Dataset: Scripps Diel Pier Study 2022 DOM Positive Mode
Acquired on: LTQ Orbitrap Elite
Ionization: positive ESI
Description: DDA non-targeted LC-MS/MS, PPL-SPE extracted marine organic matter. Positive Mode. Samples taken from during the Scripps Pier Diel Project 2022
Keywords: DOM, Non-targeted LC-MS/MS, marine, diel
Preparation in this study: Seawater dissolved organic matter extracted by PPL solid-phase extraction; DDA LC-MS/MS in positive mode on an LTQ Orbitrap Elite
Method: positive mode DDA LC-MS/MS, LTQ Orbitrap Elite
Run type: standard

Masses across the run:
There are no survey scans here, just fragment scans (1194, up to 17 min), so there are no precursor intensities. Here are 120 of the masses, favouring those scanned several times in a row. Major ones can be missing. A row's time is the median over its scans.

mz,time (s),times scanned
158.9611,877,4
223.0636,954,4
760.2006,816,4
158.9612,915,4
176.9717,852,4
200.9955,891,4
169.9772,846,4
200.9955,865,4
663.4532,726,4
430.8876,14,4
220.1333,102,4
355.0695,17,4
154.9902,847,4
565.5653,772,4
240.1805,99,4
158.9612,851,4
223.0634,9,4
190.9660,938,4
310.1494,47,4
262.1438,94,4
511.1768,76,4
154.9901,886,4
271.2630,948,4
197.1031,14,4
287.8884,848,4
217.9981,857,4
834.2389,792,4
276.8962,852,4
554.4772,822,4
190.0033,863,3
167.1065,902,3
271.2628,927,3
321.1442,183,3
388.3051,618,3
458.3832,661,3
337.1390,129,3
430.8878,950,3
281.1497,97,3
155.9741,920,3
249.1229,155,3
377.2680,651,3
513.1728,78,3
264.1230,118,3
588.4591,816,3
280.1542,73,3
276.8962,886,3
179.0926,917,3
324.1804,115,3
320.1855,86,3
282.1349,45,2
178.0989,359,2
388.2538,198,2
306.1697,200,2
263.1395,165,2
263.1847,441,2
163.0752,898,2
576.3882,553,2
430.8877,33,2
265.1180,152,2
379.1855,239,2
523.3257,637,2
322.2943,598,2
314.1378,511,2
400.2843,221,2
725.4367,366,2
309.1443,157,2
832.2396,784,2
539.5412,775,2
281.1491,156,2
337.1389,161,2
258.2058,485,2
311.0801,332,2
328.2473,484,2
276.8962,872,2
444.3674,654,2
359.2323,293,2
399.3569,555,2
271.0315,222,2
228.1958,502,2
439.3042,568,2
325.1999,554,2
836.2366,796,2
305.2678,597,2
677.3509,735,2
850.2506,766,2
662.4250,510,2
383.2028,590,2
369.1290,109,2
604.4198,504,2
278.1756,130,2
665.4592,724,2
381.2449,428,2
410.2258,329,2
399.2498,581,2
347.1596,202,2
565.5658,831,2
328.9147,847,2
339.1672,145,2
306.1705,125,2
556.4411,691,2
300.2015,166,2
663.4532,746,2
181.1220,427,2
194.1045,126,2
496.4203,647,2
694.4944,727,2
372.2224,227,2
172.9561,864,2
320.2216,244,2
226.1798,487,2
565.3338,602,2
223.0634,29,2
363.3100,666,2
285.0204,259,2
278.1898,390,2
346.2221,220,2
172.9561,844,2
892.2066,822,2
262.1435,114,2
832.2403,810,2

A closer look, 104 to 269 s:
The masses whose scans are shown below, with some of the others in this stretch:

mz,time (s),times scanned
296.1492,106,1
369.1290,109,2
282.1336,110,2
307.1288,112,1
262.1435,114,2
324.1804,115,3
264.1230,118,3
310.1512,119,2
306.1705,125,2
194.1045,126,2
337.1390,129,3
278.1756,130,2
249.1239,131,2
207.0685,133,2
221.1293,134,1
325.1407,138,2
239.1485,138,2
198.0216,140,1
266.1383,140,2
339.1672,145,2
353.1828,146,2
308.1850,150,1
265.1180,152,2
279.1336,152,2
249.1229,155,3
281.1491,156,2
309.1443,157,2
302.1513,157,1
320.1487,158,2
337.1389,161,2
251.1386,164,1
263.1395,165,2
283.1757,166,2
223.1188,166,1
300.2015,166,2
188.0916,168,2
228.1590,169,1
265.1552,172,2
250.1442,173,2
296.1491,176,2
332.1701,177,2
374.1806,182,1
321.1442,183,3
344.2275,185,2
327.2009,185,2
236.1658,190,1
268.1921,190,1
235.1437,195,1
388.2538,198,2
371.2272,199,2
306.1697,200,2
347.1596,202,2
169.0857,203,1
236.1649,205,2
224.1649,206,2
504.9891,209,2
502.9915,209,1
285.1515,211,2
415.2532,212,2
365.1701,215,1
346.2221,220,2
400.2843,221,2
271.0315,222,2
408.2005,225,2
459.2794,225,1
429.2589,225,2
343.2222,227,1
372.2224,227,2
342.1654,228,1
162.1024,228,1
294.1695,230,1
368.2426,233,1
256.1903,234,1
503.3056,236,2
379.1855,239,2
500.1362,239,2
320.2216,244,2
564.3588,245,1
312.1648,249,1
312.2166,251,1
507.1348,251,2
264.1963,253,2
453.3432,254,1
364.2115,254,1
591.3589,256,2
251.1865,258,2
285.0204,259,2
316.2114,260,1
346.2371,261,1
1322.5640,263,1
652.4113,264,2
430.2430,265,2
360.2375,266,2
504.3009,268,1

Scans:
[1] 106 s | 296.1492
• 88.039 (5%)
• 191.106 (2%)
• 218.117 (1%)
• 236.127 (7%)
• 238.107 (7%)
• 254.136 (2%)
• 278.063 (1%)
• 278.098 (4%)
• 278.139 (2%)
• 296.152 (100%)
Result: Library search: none. Candidate ion formulas, none certain: C15H22NO5+, score 0.88. The first would be C15H21NO5 as [M+H]+. Losses from the precursor: C2H4O2 to 236.127. Fragments with one fitting formula: 88.039 C3H6NO2+.

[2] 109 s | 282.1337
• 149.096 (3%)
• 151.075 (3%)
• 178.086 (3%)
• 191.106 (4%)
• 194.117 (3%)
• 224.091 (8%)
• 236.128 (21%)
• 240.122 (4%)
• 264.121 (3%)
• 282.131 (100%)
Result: Assigned product ions: 240.122 C12H18NO4+, 236.128 C13H18NO3+, 224.091 C11H14NO4+, 191.106 C12H15O2+, 178.086 C10H12NO2+, 151.075 C9H11O2+. Ion C14H20NO5+, likely [M+H]+ of C14H19NO5; structure open. Confidence 0.93. Likely class: Carboxylic acids and derivatives.
Chance of each structure for C14H19NO5 [M+H]+: CC(=O)C=CC=C(C)C1CNC(C(=O)O)C1CC(=O)O (in silico) 22%; other 78%

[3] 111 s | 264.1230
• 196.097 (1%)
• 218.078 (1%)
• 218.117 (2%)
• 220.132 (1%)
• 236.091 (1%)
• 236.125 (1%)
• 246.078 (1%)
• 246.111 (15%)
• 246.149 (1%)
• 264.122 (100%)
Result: Fragments: 246.111 C14H16NO3+, 220.132 C13H18NO2+, 218.117 C13H16NO2+, 196.097 C10H14NO3+. Ion C14H18NO4+, likely [M+H]+ of C14H17NO4; structure open. Confidence 0.72.

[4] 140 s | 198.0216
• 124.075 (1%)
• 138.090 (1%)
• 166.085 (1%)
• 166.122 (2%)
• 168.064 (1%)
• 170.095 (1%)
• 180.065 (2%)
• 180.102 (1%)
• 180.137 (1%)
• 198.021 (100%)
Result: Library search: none. Formula: undetermined.

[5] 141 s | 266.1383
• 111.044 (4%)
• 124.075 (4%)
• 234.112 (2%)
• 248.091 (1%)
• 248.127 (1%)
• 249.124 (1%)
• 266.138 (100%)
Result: Peaks explained: 124.075 C7H10NO+, 111.044 C6H7O2+. Composition C14H20NO4+; not identified further. Confidence 0.99.

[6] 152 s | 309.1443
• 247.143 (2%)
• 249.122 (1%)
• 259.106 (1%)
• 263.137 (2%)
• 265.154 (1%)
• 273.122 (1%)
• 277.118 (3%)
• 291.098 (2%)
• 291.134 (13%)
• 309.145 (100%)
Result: Composition C15H21N2O5+; not identified further. Confidence 1.00.

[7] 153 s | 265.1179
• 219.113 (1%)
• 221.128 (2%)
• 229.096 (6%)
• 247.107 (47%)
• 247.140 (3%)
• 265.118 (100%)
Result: Ion C13H17N2O4+, likely [M+H]+ of C13H16N2O4; structure open. Confidence 0.74.

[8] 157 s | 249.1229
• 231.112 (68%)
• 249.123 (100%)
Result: Composition C13H17N2O3+; not identified further. Confidence 0.96.

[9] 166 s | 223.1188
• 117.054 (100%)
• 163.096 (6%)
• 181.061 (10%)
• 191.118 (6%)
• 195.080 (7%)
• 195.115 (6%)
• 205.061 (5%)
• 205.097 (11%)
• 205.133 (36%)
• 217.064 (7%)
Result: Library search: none. Formula: undetermined. Fragments with one fitting formula: 117.054 C5H9O3+.

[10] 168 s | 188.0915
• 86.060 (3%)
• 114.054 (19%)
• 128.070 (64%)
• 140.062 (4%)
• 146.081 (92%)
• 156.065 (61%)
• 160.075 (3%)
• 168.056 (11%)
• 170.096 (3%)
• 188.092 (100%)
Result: Fragment formulas: 156.065 C7H10NO3+, 146.081 C6H12NO3+, 128.070 C6H10NO2+, 114.054 C5H8NO2+. Composition C8H14NO4+; not identified further. Confidence 1.00.

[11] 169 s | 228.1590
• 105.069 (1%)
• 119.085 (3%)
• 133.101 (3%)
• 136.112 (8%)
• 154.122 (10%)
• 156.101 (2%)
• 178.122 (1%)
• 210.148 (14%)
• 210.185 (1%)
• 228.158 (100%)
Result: Fragments: 210.148 C12H20NO2+, 154.122 C9H16NO+. Ion C12H22NO3+, likely [M+H]+ of C12H21NO3; structure open. Confidence 0.92.

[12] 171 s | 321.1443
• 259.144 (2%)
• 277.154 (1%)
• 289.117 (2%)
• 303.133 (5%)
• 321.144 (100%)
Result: Ion C16H21N2O5+, likely [M+H]+ of C16H20N2O5; structure open. Confidence 0.91.

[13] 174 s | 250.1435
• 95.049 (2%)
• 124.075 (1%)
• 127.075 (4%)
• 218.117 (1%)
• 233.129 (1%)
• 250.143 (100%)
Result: Best ion formula, uncertain: C14H20NO3+. Confidence 0.63.

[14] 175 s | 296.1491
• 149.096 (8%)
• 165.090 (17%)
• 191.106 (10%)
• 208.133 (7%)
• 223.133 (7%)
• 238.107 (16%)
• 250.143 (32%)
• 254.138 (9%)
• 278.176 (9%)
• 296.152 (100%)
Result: Ion C15H22NO5+, likely [M+H]+ of C15H21NO5; structure open. Confidence 0.91.

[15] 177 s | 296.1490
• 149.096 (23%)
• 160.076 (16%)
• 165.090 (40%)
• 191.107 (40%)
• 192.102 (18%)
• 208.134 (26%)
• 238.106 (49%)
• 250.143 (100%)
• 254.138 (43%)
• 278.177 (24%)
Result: Ion C15H22NO5+, likely [M+H]+ of C15H21NO5; structure open. Confidence 0.91.

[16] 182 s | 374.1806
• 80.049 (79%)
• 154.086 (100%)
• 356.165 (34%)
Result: Best ion formula, uncertain: C17H28NO8+. Confidence 0.60.
Chance of each structure for C17H27NO8 [M+H]+: CC1(C)C(=O)OC2CCN3CC(O)C(O)(COC(=O)C(C)(O)C1(C)O)C23 (in silico) 7%; CC(=O)OC1CC[N+]2([O-])CC=C(COC(=O)C(O)(C(C)O)C(C)(C)O)C12 5%; other 88%

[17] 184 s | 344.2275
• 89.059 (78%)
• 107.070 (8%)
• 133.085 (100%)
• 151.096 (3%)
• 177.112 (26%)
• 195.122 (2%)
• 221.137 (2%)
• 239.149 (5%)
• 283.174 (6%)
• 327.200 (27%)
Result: Best structure, with high confidence: heptaethylene glycol, OCCOCCOCCOCCOCCOCCOCCO (C14H30O8, [M+NH4]+). Confidence 0.96. Likely class: Organooxygen compounds.
Chance of each structure for C14H30O8 [M+NH4]+: heptaethylene glycol, OCCOCCOCCOCCOCCOCCOCCO 96%; other 4%

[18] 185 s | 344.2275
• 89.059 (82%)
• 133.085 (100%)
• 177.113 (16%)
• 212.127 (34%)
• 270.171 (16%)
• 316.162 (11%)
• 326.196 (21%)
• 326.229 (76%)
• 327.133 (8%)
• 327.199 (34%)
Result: Composition C14H34NO8+; not identified further. Confidence 0.95.

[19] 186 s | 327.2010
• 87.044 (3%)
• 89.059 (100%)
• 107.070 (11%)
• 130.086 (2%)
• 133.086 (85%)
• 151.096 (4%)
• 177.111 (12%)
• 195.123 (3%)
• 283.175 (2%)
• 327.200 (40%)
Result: Elutes with scan 17, and the two masses fit one molecule, C14H30O8, as [M+NH4]+ there and [M+H]+ here. Likely heptaethylene glycol, OCCOCCOCCOCCOCCOCCOCCO (C14H30O8, [M+H]+). Confidence 0.85.
Chance of each structure for C14H30O8 [M+H]+: heptaethylene glycol, OCCOCCOCCOCCOCCOCCOCCO 85%; other 15%

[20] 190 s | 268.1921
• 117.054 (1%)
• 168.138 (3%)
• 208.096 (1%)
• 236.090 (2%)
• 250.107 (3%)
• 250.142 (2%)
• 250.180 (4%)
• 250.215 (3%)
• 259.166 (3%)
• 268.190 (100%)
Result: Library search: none. Formula: undetermined. Losses from the precursor: H2O to 250.180. Fragments with one fitting formula: 168.138 C10H18NO+.

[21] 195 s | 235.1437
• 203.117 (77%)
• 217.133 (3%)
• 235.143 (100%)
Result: Ion C13H19N2O2+, likely [M+H]+ of C13H18N2O2; structure open. Confidence 0.73.

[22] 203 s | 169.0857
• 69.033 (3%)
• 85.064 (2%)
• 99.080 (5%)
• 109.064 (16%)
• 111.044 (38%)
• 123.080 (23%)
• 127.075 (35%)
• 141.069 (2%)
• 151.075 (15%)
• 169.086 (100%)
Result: Composition C9H13O3+; not identified further. Confidence 1.00.
Chance of each structure for C9H12O3 [M+H]+: 3-methyl-2-(3-oxobutyl)-2H-furan-5-one, CC(=O)CCC1OC(=O)C=C1C 18%; Epoxyoxophorone, CC1(C)CC(=O)C2OC2(C)C1=O 4%; 2-(3-oxobutyl)cyclopentane-1,3-dione, CC(=O)CCC1C(=O)CCC1=O 3%; CC(=O)CCC1=C(C)COC1=O (in silico) 3%; other 72%

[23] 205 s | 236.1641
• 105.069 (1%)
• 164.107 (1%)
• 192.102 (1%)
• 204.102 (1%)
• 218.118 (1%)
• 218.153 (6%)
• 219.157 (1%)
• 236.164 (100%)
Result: Ion C14H22NO2+, likely [M+H]+ of C14H21NO2; structure open. Confidence 0.87.
Chance of each structure for C14H21NO2 [M+H]+: N,O-Didesmethyltramadol, CNCC1CCCCC1(O)c1cccc(O)c1 10%; 6-(2-phenylethylamino)hexanoic acid, O=C(O)CCCCCNCCc1ccccc1 7%; other 83%

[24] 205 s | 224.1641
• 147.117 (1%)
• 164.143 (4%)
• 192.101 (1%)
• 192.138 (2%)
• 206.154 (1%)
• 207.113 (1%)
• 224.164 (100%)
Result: Composition C13H22NO2+; not identified further. Confidence 0.98.
Chance of each structure for C13H23NO3 [M+H-H2O]+: CCCCCCC1C(=NO)CCC1C(=O)OC 20%; other 80%

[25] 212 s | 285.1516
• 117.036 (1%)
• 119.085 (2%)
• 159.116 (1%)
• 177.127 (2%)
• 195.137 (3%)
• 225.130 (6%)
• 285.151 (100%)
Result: Formula C15H24O3S ([M+H]+), rings plus double bonds: 4. No structure assigned.

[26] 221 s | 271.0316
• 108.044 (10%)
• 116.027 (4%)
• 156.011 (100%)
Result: Best structure, with high confidence: sulfamethizole, Cc1nnc(NS(=O)(=O)c2ccc(N)cc2)s1 (C9H10N4O2S2, [M+H]+). Confidence 0.92. Likely class: Benzene and substituted derivatives.
Chance of each structure for C9H10N4O2S2 [M+H]+: sulfamethizole, Cc1nnc(NS(=O)(=O)c2ccc(N)cc2)s1 92%; other 8%

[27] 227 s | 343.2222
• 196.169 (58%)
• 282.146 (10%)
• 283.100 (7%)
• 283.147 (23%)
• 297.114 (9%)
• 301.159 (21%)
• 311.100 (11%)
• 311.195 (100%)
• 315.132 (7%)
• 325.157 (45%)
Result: Best ion formula, uncertain: C17H31N2O5+. Confidence 0.79.

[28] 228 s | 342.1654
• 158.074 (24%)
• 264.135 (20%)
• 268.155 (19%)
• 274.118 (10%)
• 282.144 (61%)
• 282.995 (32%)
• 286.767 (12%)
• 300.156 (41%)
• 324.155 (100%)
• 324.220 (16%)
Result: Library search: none. Candidate ion formulas, none certain: C15H24N3O6+, score 0.70. The first would be C15H23N3O6 as [M+H]+. Losses from the precursor: C2H4O2 to 282.144.

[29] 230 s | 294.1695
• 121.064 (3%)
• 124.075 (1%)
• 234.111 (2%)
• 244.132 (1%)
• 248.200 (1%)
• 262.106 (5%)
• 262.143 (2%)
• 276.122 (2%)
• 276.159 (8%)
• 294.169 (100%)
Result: Peaks explained: 276.159 C16H22NO3+, 262.143 C15H20NO3+, 121.064 C8H9O+. Composition C16H24NO4+; not identified further. Confidence 0.95.

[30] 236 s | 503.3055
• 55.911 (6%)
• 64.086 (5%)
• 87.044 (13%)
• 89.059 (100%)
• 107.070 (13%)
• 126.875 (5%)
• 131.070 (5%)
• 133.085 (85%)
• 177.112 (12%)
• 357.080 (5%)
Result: Best structure, with high confidence: undecaethylene glycol, OCCOCCOCCOCCOCCOCCOCCOCCOCCOCCOCCO (C22H46O12, [M+H]+). Confidence 0.92. Likely class: Organooxygen compounds.
Chance of each structure for C22H46O12 [M+H]+: undecaethylene glycol, OCCOCCOCCOCCOCCOCCOCCOCCOCCOCCOCCO 92%; other 8%

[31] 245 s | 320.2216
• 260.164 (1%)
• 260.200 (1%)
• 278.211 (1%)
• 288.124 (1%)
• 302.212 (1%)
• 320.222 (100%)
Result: Fragment formulas: 278.211 C17H28NO2+, 260.200 C17H26NO+. Composition C19H30NO3+; not identified further. Confidence 1.00.

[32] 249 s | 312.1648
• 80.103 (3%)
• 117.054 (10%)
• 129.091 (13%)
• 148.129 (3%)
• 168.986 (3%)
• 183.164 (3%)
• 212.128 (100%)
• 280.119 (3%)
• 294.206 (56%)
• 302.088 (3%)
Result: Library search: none. Formula: undetermined. Fragments with one fitting formula: 129.091 C7H13O2+, 117.054 C5H9O3+.

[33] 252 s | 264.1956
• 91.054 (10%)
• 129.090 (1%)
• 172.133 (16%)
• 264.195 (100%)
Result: Fragments: 172.133 C9H18NO2+, 129.090 C7H13O2+, 91.054 C7H7+. Ion C16H26NO2+, likely [M]+ of C16H26NO2; structure open. Confidence 0.93.
Chance of each structure: COC(=O)CCCCC[N+](C)(C)Cc1ccccc1 as [M]+ (in silico) 21%; methyl 6-[benzyl(ethyl)amino]hexanoate, CCN(CCCCCC(=O)OC)Cc1ccccc1 as [M+H]+ 9%; other 70%

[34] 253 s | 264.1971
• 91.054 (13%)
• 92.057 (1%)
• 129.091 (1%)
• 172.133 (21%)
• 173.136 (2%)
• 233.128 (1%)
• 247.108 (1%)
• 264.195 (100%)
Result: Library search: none. Formula: undetermined. Fragments with one fitting formula: 172.133 C9H18NO2+, 129.091 C7H13O2+, 91.054 C7H7+. Often a marker: 91.054 (benzyl or tropylium); isomers are possible.

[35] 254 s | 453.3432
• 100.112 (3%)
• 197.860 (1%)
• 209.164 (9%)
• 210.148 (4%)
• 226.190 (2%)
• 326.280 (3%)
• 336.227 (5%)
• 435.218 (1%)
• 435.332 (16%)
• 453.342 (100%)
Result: Composition C24H45N4O4+; not identified further. Confidence 1.00. Likely class: Lactams.

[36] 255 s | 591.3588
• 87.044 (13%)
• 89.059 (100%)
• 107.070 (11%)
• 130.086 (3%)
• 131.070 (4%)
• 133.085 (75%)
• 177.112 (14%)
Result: C26H54O14, seen as [M+H]+. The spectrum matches HO-PEG13-OH, OCCOCCOCCOCCOCCOCCOCCOCCOCCOCCOCCOCCOCCO (MSI level 2).

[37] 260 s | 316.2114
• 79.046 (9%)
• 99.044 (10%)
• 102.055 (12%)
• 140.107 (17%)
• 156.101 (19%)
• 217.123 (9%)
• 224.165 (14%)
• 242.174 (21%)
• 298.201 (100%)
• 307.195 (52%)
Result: Assigned ions: 298.201 C16H28NO4+, 242.174 C13H24NO3+, 156.101 C8H14NO2+, 140.107 C8H14NO+, 102.055 C4H8NO2+, 99.044 C5H7O2+. Composition C16H30NO5+; not identified further. Confidence 0.98.

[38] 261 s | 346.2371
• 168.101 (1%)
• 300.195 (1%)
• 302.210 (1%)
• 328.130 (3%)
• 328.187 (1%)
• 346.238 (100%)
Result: Peaks explained: 302.210 C19H28NO2+, 300.195 C19H26NO2+, 168.101 C9H14NO2+. Best ion formula, uncertain: C21H32NO3+.

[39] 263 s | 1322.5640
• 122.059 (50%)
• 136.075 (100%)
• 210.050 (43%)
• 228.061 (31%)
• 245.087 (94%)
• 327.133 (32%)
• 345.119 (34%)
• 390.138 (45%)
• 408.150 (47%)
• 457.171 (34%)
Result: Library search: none. Formula: undetermined. Fragments with one fitting formula: 136.075 C8H10NO+, 122.059 C7H8NO+. Often a marker: 136.075 (tyrosine immonium); isomers are possible.

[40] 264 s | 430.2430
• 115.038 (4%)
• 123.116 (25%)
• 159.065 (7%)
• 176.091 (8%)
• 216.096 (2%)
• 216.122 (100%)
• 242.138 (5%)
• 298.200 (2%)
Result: Composition C21H36NO8+; not identified further. Confidence 0.99.

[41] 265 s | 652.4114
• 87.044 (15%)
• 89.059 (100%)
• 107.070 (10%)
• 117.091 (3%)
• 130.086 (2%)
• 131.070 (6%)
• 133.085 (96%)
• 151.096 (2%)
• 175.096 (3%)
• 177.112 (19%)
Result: Formula C28H58O15, ion [M+NH4]+. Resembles HO-PEG14-OH (OCCOCCOCCOCCOCCOCCOCCOCCOCCOCCOCCOCCOCCOCCO) but not peak for peak; possibly an isomer.

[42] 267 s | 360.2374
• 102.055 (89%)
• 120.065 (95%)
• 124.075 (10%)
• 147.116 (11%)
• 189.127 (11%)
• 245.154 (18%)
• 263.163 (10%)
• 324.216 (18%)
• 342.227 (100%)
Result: Ion C18H34NO6+, likely [M+H]+ of C18H33NO6; structure open. Confidence 0.97.
Chance of each structure for C18H33NO6 [M+H]+: CC(O)C(NC(=O)CCCCCCCCCCCCC(=O)O)C(=O)O (in silico) 11%; other 89%

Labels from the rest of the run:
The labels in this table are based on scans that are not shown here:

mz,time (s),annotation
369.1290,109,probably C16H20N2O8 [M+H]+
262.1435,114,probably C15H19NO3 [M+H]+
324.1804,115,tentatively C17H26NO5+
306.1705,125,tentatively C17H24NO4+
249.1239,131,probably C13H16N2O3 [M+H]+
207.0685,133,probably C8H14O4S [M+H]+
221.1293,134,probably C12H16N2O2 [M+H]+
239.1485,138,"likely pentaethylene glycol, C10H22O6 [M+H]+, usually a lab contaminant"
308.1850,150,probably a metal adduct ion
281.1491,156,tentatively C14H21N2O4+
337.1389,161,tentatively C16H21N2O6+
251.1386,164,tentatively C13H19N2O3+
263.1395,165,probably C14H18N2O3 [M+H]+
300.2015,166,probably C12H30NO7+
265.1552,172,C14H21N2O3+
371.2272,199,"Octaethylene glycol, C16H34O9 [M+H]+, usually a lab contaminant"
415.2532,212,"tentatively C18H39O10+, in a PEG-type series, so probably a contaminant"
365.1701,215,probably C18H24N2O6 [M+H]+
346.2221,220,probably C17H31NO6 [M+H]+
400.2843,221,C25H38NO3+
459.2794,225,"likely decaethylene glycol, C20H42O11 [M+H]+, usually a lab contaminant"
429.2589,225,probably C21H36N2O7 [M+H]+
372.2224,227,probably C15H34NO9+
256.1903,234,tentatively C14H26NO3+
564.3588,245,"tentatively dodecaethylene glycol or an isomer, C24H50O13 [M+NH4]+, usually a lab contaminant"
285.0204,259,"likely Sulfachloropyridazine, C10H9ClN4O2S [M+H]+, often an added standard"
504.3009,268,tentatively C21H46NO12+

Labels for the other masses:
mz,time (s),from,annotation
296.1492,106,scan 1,not assigned
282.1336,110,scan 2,probably C14H19NO5 [M+H]+
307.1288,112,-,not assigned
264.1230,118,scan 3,probably C14H17NO4 [M+H]+
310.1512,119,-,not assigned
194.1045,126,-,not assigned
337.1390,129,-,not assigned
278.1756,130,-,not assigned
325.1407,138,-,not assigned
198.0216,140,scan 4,not assigned
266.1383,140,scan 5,C14H20NO4+
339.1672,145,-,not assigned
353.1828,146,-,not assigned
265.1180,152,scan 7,probably C13H16N2O4 [M+H]+
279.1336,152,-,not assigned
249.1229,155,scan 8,C13H17N2O3+
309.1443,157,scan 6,C15H21N2O5+
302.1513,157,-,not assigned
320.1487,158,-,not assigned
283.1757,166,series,"probably an ethoxylated polymer, in a series with steps of C2H4O"
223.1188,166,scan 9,not assigned
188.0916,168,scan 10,C8H14NO4+
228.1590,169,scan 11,probably C12H21NO3 [M+H]+
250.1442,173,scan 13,tentatively C14H20NO3+
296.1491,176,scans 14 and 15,probably C15H21NO5 [M+H]+
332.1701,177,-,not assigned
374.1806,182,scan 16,tentatively C17H28NO8+
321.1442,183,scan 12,probably C16H20N2O5 [M+H]+
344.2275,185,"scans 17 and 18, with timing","probably [M+NH4]+ of the molecule that gives 327.2009 (likely heptaethylene glycol), usually a lab contaminant"
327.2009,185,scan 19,"likely heptaethylene glycol, C14H30O8 [M+H]+, usually a lab contaminant"
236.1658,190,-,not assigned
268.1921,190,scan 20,not assigned
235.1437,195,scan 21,probably C13H18N2O2 [M+H]+
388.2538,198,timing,"probably [M+NH4]+ of the molecule that gives 371.2272 (Octaethylene glycol), usually a lab contaminant"
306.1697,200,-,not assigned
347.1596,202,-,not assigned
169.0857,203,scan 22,C9H13O3+
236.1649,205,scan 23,probably C14H21NO2 [M+H]+
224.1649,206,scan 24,C13H22NO2+
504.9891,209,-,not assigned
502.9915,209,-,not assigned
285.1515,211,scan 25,probably C15H24O3S [M+H]+
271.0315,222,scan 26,"sulfamethizole, C9H10N4O2S2 [M+H]+, often an added standard"
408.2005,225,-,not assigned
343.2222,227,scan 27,tentatively C17H31N2O5+
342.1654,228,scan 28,not assigned
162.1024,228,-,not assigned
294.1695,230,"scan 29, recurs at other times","C16H24NO4+ (perhaps background, or a peak's tail)"
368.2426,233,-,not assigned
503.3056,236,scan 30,"undecaethylene glycol, C22H46O12 [M+H]+, usually a lab contaminant"
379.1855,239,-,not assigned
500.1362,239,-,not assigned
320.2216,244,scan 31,C19H30NO3+
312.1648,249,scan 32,not assigned
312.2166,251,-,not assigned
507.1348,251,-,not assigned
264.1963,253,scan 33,probably C16H26NO2 [M]+
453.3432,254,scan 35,C24H45N4O4+
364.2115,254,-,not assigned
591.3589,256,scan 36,"putatively HO-PEG13-OH, C26H54O14 [M+H]+, usually a lab contaminant"
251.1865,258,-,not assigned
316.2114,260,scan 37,C16H30NO5+
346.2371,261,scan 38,tentatively C21H32NO3+
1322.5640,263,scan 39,not assigned
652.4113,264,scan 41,"tentatively HO-PEG14-OH or an isomer, C28H58O15 [M+NH4]+, usually a lab contaminant"
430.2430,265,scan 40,C21H36NO8+
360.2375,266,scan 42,probably C18H33NO6 [M+H]+

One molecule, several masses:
- At 185 s, 2 masses probably come from one molecule, likely heptaethylene glycol (C14H30O8), usually a lab contaminant: 327.2009 [M+H]+ and 344.2275 [M+NH4]+.
- At 199 s, 2 masses probably come from one molecule, Octaethylene glycol (C16H34O9), usually a lab contaminant: 371.2272 [M+H]+ and 388.2538 [M+NH4]+.